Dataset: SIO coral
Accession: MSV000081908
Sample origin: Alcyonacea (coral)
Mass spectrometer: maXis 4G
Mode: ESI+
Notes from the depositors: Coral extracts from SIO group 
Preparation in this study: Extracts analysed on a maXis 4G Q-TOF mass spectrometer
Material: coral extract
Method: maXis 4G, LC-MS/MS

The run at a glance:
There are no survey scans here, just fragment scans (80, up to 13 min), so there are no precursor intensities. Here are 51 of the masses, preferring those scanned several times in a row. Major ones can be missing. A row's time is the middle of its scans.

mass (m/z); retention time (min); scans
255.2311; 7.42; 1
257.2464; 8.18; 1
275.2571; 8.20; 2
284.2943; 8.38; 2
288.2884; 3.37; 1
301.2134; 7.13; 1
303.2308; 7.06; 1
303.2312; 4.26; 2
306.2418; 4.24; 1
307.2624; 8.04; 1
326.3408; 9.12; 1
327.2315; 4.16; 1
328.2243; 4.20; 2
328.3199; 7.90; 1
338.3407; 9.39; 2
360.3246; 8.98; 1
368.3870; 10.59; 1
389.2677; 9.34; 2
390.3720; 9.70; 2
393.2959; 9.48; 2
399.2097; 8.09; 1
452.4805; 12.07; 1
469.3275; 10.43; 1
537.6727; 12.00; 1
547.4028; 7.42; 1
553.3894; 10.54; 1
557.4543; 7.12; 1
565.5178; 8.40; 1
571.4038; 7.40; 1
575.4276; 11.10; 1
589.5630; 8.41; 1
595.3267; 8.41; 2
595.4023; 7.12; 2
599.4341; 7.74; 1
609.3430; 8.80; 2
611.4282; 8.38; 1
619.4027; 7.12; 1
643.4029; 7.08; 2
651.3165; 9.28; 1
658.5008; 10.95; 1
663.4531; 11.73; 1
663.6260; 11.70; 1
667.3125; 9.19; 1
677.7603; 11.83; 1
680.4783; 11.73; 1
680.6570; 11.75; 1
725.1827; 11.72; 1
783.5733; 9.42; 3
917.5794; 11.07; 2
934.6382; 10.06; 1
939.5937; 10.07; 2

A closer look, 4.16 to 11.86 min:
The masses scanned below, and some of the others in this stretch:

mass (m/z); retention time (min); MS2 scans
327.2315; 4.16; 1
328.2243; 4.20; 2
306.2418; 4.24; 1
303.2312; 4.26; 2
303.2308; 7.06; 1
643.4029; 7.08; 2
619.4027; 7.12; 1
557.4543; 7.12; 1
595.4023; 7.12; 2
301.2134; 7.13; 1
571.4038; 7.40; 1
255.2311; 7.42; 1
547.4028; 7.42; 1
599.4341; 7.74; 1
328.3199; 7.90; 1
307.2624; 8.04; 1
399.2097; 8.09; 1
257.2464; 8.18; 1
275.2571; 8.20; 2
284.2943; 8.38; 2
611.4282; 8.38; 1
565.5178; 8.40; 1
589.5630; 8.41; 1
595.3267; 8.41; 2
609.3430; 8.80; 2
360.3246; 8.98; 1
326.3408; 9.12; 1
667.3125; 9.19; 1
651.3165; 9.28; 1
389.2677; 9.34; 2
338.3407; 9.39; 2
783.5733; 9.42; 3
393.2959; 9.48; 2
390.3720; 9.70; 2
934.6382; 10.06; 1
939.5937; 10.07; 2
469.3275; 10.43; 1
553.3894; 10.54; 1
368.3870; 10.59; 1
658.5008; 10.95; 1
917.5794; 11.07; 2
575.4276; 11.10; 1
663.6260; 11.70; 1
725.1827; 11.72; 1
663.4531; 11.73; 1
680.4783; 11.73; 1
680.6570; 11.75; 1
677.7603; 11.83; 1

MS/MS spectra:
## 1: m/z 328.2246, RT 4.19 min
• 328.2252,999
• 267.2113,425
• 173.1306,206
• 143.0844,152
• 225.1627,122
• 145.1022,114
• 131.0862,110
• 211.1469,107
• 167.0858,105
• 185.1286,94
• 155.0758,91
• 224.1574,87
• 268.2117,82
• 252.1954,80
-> Ion formula C19H31NNaO2+; adduct and structure open. This ion alone may not settle the call.

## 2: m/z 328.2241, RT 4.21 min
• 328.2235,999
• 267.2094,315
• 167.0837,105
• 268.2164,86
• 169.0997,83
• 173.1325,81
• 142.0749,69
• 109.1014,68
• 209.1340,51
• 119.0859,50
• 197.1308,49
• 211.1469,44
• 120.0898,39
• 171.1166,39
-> Likely formula C19H31NO2 ([M+Na]+, ion C19H31NNaO2+). This ion alone may not settle the call.
Fragment ions:
  328.2235 C19H31NNaO2+ (precursor)
  211.1469 C16H19+
  173.1325 C13H17+
  171.1166 C13H15+
  169.0997 C13H13+
  119.0859 C9H11+
  109.1014 C8H13+

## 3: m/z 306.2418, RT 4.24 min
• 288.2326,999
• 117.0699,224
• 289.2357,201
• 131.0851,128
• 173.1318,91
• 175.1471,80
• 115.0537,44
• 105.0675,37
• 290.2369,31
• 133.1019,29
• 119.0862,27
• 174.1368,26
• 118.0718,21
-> Appears at about the same time as scan 2, and together they fit one molecule, C19H31NO2, as [M+Na]+ there and [M+H]+ here. The ion is then C19H32NO2+.
Fragment ions:
  288.2326 C19H30NO+ (loss of H2O)
  175.1471 C13H19+
  173.1318 C13H17+
  131.0851 C10H11+
  117.0699 C9H9+
  115.0537 C9H7+

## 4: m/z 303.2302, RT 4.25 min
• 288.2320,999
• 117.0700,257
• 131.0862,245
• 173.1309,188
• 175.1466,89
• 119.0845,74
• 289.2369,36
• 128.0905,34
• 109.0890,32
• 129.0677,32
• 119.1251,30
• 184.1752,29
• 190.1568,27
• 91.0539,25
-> Fragments with one fitting formula: 119.0845 C9H11+, 117.0700 C9H9+.

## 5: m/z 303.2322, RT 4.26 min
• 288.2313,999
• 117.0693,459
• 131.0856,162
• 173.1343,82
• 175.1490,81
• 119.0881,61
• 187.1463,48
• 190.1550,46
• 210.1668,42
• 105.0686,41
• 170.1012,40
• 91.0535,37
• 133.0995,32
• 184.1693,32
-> Fragments with one fitting formula: 131.0856 C10H11+, 117.0693 C9H9+.

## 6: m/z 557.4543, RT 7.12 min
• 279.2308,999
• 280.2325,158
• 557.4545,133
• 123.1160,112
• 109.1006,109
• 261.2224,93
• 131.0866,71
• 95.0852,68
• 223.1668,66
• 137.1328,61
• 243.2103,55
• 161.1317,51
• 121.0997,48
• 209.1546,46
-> Ion formula C36H61O4+; adduct and structure open. Likely class: Fatty Acyls.
Fragment ions:
  557.4545 C36H61O4+ (precursor)
  279.2308 C18H31O2+
  243.2103 C18H27+
  161.1317 C12H17+
  137.1328 C10H17+
  123.1160 C9H15+
  109.1006 C8H13+
  95.0852 C7H11+

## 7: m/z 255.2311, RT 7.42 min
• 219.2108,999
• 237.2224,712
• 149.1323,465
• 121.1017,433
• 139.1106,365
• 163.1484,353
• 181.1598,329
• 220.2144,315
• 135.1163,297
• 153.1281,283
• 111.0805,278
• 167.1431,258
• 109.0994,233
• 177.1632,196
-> Ion formula C16H31O2+; adduct and structure open. A better scan would help confirm this.

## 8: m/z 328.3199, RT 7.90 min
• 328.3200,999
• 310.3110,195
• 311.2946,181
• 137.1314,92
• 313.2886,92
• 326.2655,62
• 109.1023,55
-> Tentatively NAE 18:0, CCCCCCCCCCCCCCCCCC(=O)NCCO or a related isomer (C20H41NO2, [M+H]+).
Fragment ions:
  328.3200 C20H42NO2+ (precursor)
  311.2946 C20H39O2+ (loss of NH3)
  310.3110 C20H40NO+ (loss of H2O)
  137.1314 C10H17+

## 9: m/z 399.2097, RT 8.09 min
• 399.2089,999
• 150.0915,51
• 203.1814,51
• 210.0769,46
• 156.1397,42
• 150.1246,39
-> Tentative composition C23H31N2O2S+.

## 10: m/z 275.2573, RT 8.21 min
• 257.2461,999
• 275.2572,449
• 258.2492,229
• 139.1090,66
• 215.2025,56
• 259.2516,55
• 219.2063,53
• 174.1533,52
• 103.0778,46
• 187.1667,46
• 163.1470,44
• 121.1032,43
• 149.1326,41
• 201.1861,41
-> Ion formula C16H35O3+; adduct and structure open. This ion alone may not settle the call.
Fragment ions:
  275.2572 C16H35O3+ (precursor)
  257.2461 C16H33O2+ (loss of H2O)
  149.1326 C11H17+

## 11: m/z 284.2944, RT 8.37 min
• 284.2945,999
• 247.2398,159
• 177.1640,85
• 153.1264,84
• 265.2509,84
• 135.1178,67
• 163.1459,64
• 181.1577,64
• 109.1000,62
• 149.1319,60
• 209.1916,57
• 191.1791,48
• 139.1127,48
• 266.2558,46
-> Unknown.

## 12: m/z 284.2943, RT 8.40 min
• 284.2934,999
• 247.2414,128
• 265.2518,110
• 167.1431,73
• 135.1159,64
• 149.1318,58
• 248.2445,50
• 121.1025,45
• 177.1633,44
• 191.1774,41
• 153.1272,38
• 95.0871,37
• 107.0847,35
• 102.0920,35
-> Unassigned.

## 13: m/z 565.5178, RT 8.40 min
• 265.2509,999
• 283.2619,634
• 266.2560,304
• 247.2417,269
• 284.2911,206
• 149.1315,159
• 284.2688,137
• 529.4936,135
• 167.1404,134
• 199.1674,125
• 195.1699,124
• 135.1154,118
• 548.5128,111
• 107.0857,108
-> Ion formula C36H69O4+; adduct and structure open. Likely class: Fatty Acyls.
Fragment ions:
  529.4936 C36H65O2+ (loss of 2 H2O)
  283.2619 C18H35O2+
  265.2509 C18H33O+
  247.2417 C18H31+
  149.1315 C11H17+
  107.0857 C8H11+

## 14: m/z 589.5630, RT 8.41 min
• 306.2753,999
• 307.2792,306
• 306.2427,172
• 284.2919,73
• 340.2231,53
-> Tentative composition C36H74N2NaO2+.
Fragment ions:
  306.2753 C18H37NNaO+

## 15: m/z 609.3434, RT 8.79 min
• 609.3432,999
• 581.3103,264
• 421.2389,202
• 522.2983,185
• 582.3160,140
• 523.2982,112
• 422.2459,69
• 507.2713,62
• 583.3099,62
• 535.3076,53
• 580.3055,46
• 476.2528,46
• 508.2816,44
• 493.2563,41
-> Tentative composition C37H45N4O4+.
Fragment ions:
  609.3432 C37H45N4O4+ (precursor)
  582.3160 C35H42N4O4+•
  581.3103 C35H41N4O4+ (loss of C2H4)
  580.3055 C35H40N4O4+•
  535.3076 C34H39N4O2+ (loss of C3H6O2)
  522.2983 C35H40NO3+ (loss of C2H5N3O)
  508.2816 C34H38NO3+
  507.2713 C32H35N4O2+
  493.2563 C31H33N4O2+
  476.2528 C28H34N3O4+
  422.2459 C30H32NO+
Possible structures for C37H44N4O4 [M+H]+ (probability):
  0.07 CCOC(=O)CCC1=C(C)c2cc3[nH]c(cc4[nH]c(cc5nc(cc1n2)C(CCC(=O)OCC)=C5C)c(C)c4CC)c(C)c3C (in silico)
  0.04 CCOC(=O)CCC1=C(C)C2=NC1=CC1=NC(=CC3=NC(=CC4=NC(=C2)C(CC)=C4C)C=C3C)C(C)(C)C1CCC(=O)OCC (in silico)
  0.04 CCOC(=O)CCC1=C(CCC(=O)OCC)c2cc3[nH]c(cc4cc(C)c(cc5nc(cc1n2)C(CC)=C5C)[nH]4)c(C)c3CC
  0.85 not listed

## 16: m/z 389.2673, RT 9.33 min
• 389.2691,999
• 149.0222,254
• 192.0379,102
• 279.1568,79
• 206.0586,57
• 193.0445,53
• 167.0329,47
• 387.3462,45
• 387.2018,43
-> Tentative composition C24H37O4+.
Fragment ions:
  389.2691 C24H37O4+ (precursor)
  279.1568 C16H23O4+
  167.0329 C8H7O4+
  149.0222 C8H5O3+
Possible structures for C24H36O4 [M+H]+ (probability):
  0.17 2-hexadec-15-enoxycarbonylbenzoic acid, C=CCCCCCCCCCCCCCCOC(=O)c1ccccc1C(=O)O
  0.07 2-[(E)-hexadec-8-enoxy]carbonylbenzoic acid, CCCCCCCC=CCCCCCCCOC(=O)c1ccccc1C(=O)O
  0.06 2-[(E)-hexadec-14-enoxy]carbonylbenzoic acid, CC=CCCCCCCCCCCCCCOC(=O)c1ccccc1C(=O)O
  0.06 2-[(E)-hexadec-10-enoxy]carbonylbenzoic acid, CCCCCC=CCCCCCCCCCOC(=O)c1ccccc1C(=O)O
  0.06 2-[(E)-hexadec-9-enoxy]carbonylbenzoic acid, CCCCCCC=CCCCCCCCCOC(=O)c1ccccc1C(=O)O
  0.58 not listed

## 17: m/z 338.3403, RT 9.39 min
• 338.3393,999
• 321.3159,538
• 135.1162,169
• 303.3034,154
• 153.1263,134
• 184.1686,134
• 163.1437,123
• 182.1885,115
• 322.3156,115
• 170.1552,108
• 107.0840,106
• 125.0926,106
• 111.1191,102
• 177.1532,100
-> Ion formula C22H44NO+; adduct and structure open.

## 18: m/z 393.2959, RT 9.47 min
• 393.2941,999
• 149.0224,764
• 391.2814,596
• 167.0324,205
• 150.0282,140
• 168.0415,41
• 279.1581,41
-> Tentative composition C22H42NaO4+. A better scan would help confirm this.

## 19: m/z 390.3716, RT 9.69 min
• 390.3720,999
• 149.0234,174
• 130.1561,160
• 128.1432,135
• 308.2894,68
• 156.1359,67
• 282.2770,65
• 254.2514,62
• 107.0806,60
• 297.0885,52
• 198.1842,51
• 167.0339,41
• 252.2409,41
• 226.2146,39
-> Tentative composition C26H48NO+.

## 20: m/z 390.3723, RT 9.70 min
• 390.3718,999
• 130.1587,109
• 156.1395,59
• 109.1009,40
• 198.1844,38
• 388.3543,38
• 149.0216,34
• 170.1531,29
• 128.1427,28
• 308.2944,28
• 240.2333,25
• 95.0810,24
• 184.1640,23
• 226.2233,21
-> [M+H]+ of C26H47NO; probably N-octyloctadeca-9,12,15-trienamide, CCC=CCC=CCC=CCCCCCCCC(=O)NCCCCCCCC or a near isomer.

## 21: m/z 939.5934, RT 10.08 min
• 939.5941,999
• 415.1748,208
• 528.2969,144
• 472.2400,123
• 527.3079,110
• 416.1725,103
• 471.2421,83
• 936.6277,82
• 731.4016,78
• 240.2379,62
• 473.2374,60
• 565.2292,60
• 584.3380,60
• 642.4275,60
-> Tentatively CC(C)(C)c1cc(CCC(=O)OCC(CO)(COC(=O)CCc2cc(C(C)(C)C)c(O)c(C(C)(C)C)c2)COC(=O)CCc2cc(C(C)(C)C)c(O)c(C(C)(C)C)c2)cc(C(C)(C)C)c1O or a related isomer (C56H84O10, [M+Na]+). A better scan would help confirm this.
Fragment ions:
  939.5941 C56H84NaO10+ (precursor)
  473.2374 C23H37O10+
  415.1748 C23H27O7+
Possible structures for C56H84O10 [M+Na]+ (probability):
  0.31 CC(C)(C)c1cc(CCC(=O)OCC(CO)(COC(=O)CCc2cc(C(C)(C)C)c(O)c(C(C)(C)C)c2)COC(=O)CCc2cc(C(C)(C)C)c(O)c(C(C)(C)C)c2)cc(C(C)(C)C)c1O
  0.05 COCC(COC(=O)CCc1cc(C(C)C)c(O)c(C(C)(C)C)c1)(COC(=O)CCc1cc(C(C)(C)C)c(O)c(C(C)(C)C)c1)COC(=O)CCc1cc(C(C)(C)C)c(O)c(C(C)(C)C)c1
  0.64 not listed

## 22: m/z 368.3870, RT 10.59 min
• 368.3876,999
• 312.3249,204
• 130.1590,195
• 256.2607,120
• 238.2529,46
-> Ion formula C24H50NO+; adduct and structure open.
Fragment ions:
  368.3876 C24H50NO+ (precursor)
  312.3249 C20H42NO+ (loss of C4H8)
  238.2529 C16H32N+
  130.1590 C8H20N+

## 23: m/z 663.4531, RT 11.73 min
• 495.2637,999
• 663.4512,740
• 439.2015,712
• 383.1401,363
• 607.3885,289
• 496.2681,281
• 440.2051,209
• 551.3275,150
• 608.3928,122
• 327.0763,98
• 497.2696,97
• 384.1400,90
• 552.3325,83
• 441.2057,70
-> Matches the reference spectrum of Tris(2,4-di-tert-butylphenyl)phosphate. Formula C42H63O4P, ion [M+H]+, structure CC(C)(C)c1ccc(OP(=O)(Oc2ccc(C(C)(C)C)cc2C(C)(C)C)Oc2ccc(C(C)(C)C)cc2C(C)(C)C)c(C(C)(C)C)c1. A positional isomer or stereoisomer could give the same spectrum. (Organic acids and derivatives / Organic phosphoric acids and derivatives).
Fragment ions:
  663.4512 C42H64O4P+ (precursor)
  607.3885 C38H56O4P+ (loss of C4H8)
  551.3275 C34H48O4P+
  495.2637 C30H40O4P+
  439.2015 C26H32O4P+
  383.1401 C22H24O4P+
  327.0763 C18H16O4P+

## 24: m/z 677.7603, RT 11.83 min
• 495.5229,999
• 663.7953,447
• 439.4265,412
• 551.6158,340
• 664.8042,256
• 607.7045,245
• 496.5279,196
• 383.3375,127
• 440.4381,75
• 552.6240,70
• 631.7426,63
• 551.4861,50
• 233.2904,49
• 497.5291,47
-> Likely inorganic or metal-containing ion.

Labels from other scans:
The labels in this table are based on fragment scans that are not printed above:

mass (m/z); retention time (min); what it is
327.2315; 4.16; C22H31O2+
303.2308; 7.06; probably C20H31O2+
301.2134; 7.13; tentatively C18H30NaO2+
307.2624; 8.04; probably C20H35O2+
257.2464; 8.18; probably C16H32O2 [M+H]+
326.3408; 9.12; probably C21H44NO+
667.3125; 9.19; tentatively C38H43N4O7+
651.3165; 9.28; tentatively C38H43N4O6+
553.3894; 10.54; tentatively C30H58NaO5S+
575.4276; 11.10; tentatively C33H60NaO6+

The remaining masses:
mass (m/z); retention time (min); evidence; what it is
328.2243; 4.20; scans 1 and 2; probably C19H31NO2 [M+Na]+
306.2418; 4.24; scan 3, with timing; probably [M+H]+ of the molecule that gives 328.2243 (C19H31NO2)
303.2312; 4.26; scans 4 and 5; unknown
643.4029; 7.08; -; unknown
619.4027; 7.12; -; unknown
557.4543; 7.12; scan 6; C36H61O4+
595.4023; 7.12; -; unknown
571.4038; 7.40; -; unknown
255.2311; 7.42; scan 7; probably C16H31O2+
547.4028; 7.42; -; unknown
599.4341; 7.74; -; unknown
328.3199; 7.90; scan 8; tentatively NAE 18:0 or an isomer, C20H41NO2 [M+H]+
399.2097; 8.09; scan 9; tentatively C23H31N2O2S+
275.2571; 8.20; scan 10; probably C16H35O3+
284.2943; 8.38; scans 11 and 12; unknown
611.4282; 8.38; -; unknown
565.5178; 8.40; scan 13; C36H69O4+
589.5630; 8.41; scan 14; tentatively C36H74N2NaO2+
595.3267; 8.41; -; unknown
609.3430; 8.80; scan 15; tentatively C37H45N4O4+
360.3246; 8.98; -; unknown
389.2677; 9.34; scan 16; tentatively C24H37O4+
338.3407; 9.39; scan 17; probably C22H44NO+
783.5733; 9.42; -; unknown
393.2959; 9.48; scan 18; tentatively C22H42NaO4+
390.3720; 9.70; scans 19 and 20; likely N-octyloctadeca-9,12,15-trienamide or an isomer, C26H47NO [M+H]+
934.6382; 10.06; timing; probably [M+NH4]+ of the molecule that gives 939.5937 (C56H84O10), usually a lab contaminant
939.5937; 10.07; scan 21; tentatively CC(C)(C)c1cc(CCC(=O)OCC(CO)(COC(=O)CCc2cc(C(C)(C)C)c(O)c(C(C)(C)C)c2)COC(=O)CCc2cc(C(C)(C)C)c(O)c(C(C)(C)C)c2)cc(C(C)(C)C)c1O or an isomer, C56H84O10 [M+Na]+, usually a lab contaminant
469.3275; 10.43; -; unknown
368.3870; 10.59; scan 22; C24H50NO+
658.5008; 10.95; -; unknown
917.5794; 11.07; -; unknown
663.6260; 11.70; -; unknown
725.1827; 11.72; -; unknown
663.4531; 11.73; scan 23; putatively Tris(2,4-di-tert-butylphenyl)phosphate, C42H63O4P [M+H]+, usually a lab contaminant
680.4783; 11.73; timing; probably [M+NH4]+ of the molecule that gives 663.4531 (putatively Tris(2,4-di-tert-butylphenyl)phosphate), usually a lab contaminant
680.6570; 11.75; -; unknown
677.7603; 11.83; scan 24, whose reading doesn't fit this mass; unknown

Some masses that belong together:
- At 4.20 min, 2 masses probably come from one molecule, C19H31NO2: 328.2243 [M+Na]+ and 306.2418 [M+H]+.
- At 10.07 min, 2 masses probably come from one molecule, tentatively CC(C)(C)c1cc(CCC(=O)OCC(CO)(COC(=O)CCc2cc(C(C)(C)C)c(O)c(C(C)(C)C)c2)COC(=O)CCc2cc(C(C)(C)C)c(O)c(C(C)(C)C)c2)cc(C(C)(C)C)c1O or an isomer (C56H84O10), usually a lab contaminant: 939.5937 [M+Na]+ and 934.6382 [M+NH4]+.
- At 11.73 min, 2 masses probably come from one molecule, putatively Tris(2,4-di-tert-butylphenyl)phosphate (C42H63O4P), usually a lab contaminant: 663.4531 [M+H]+ and 680.4783 [M+NH4]+.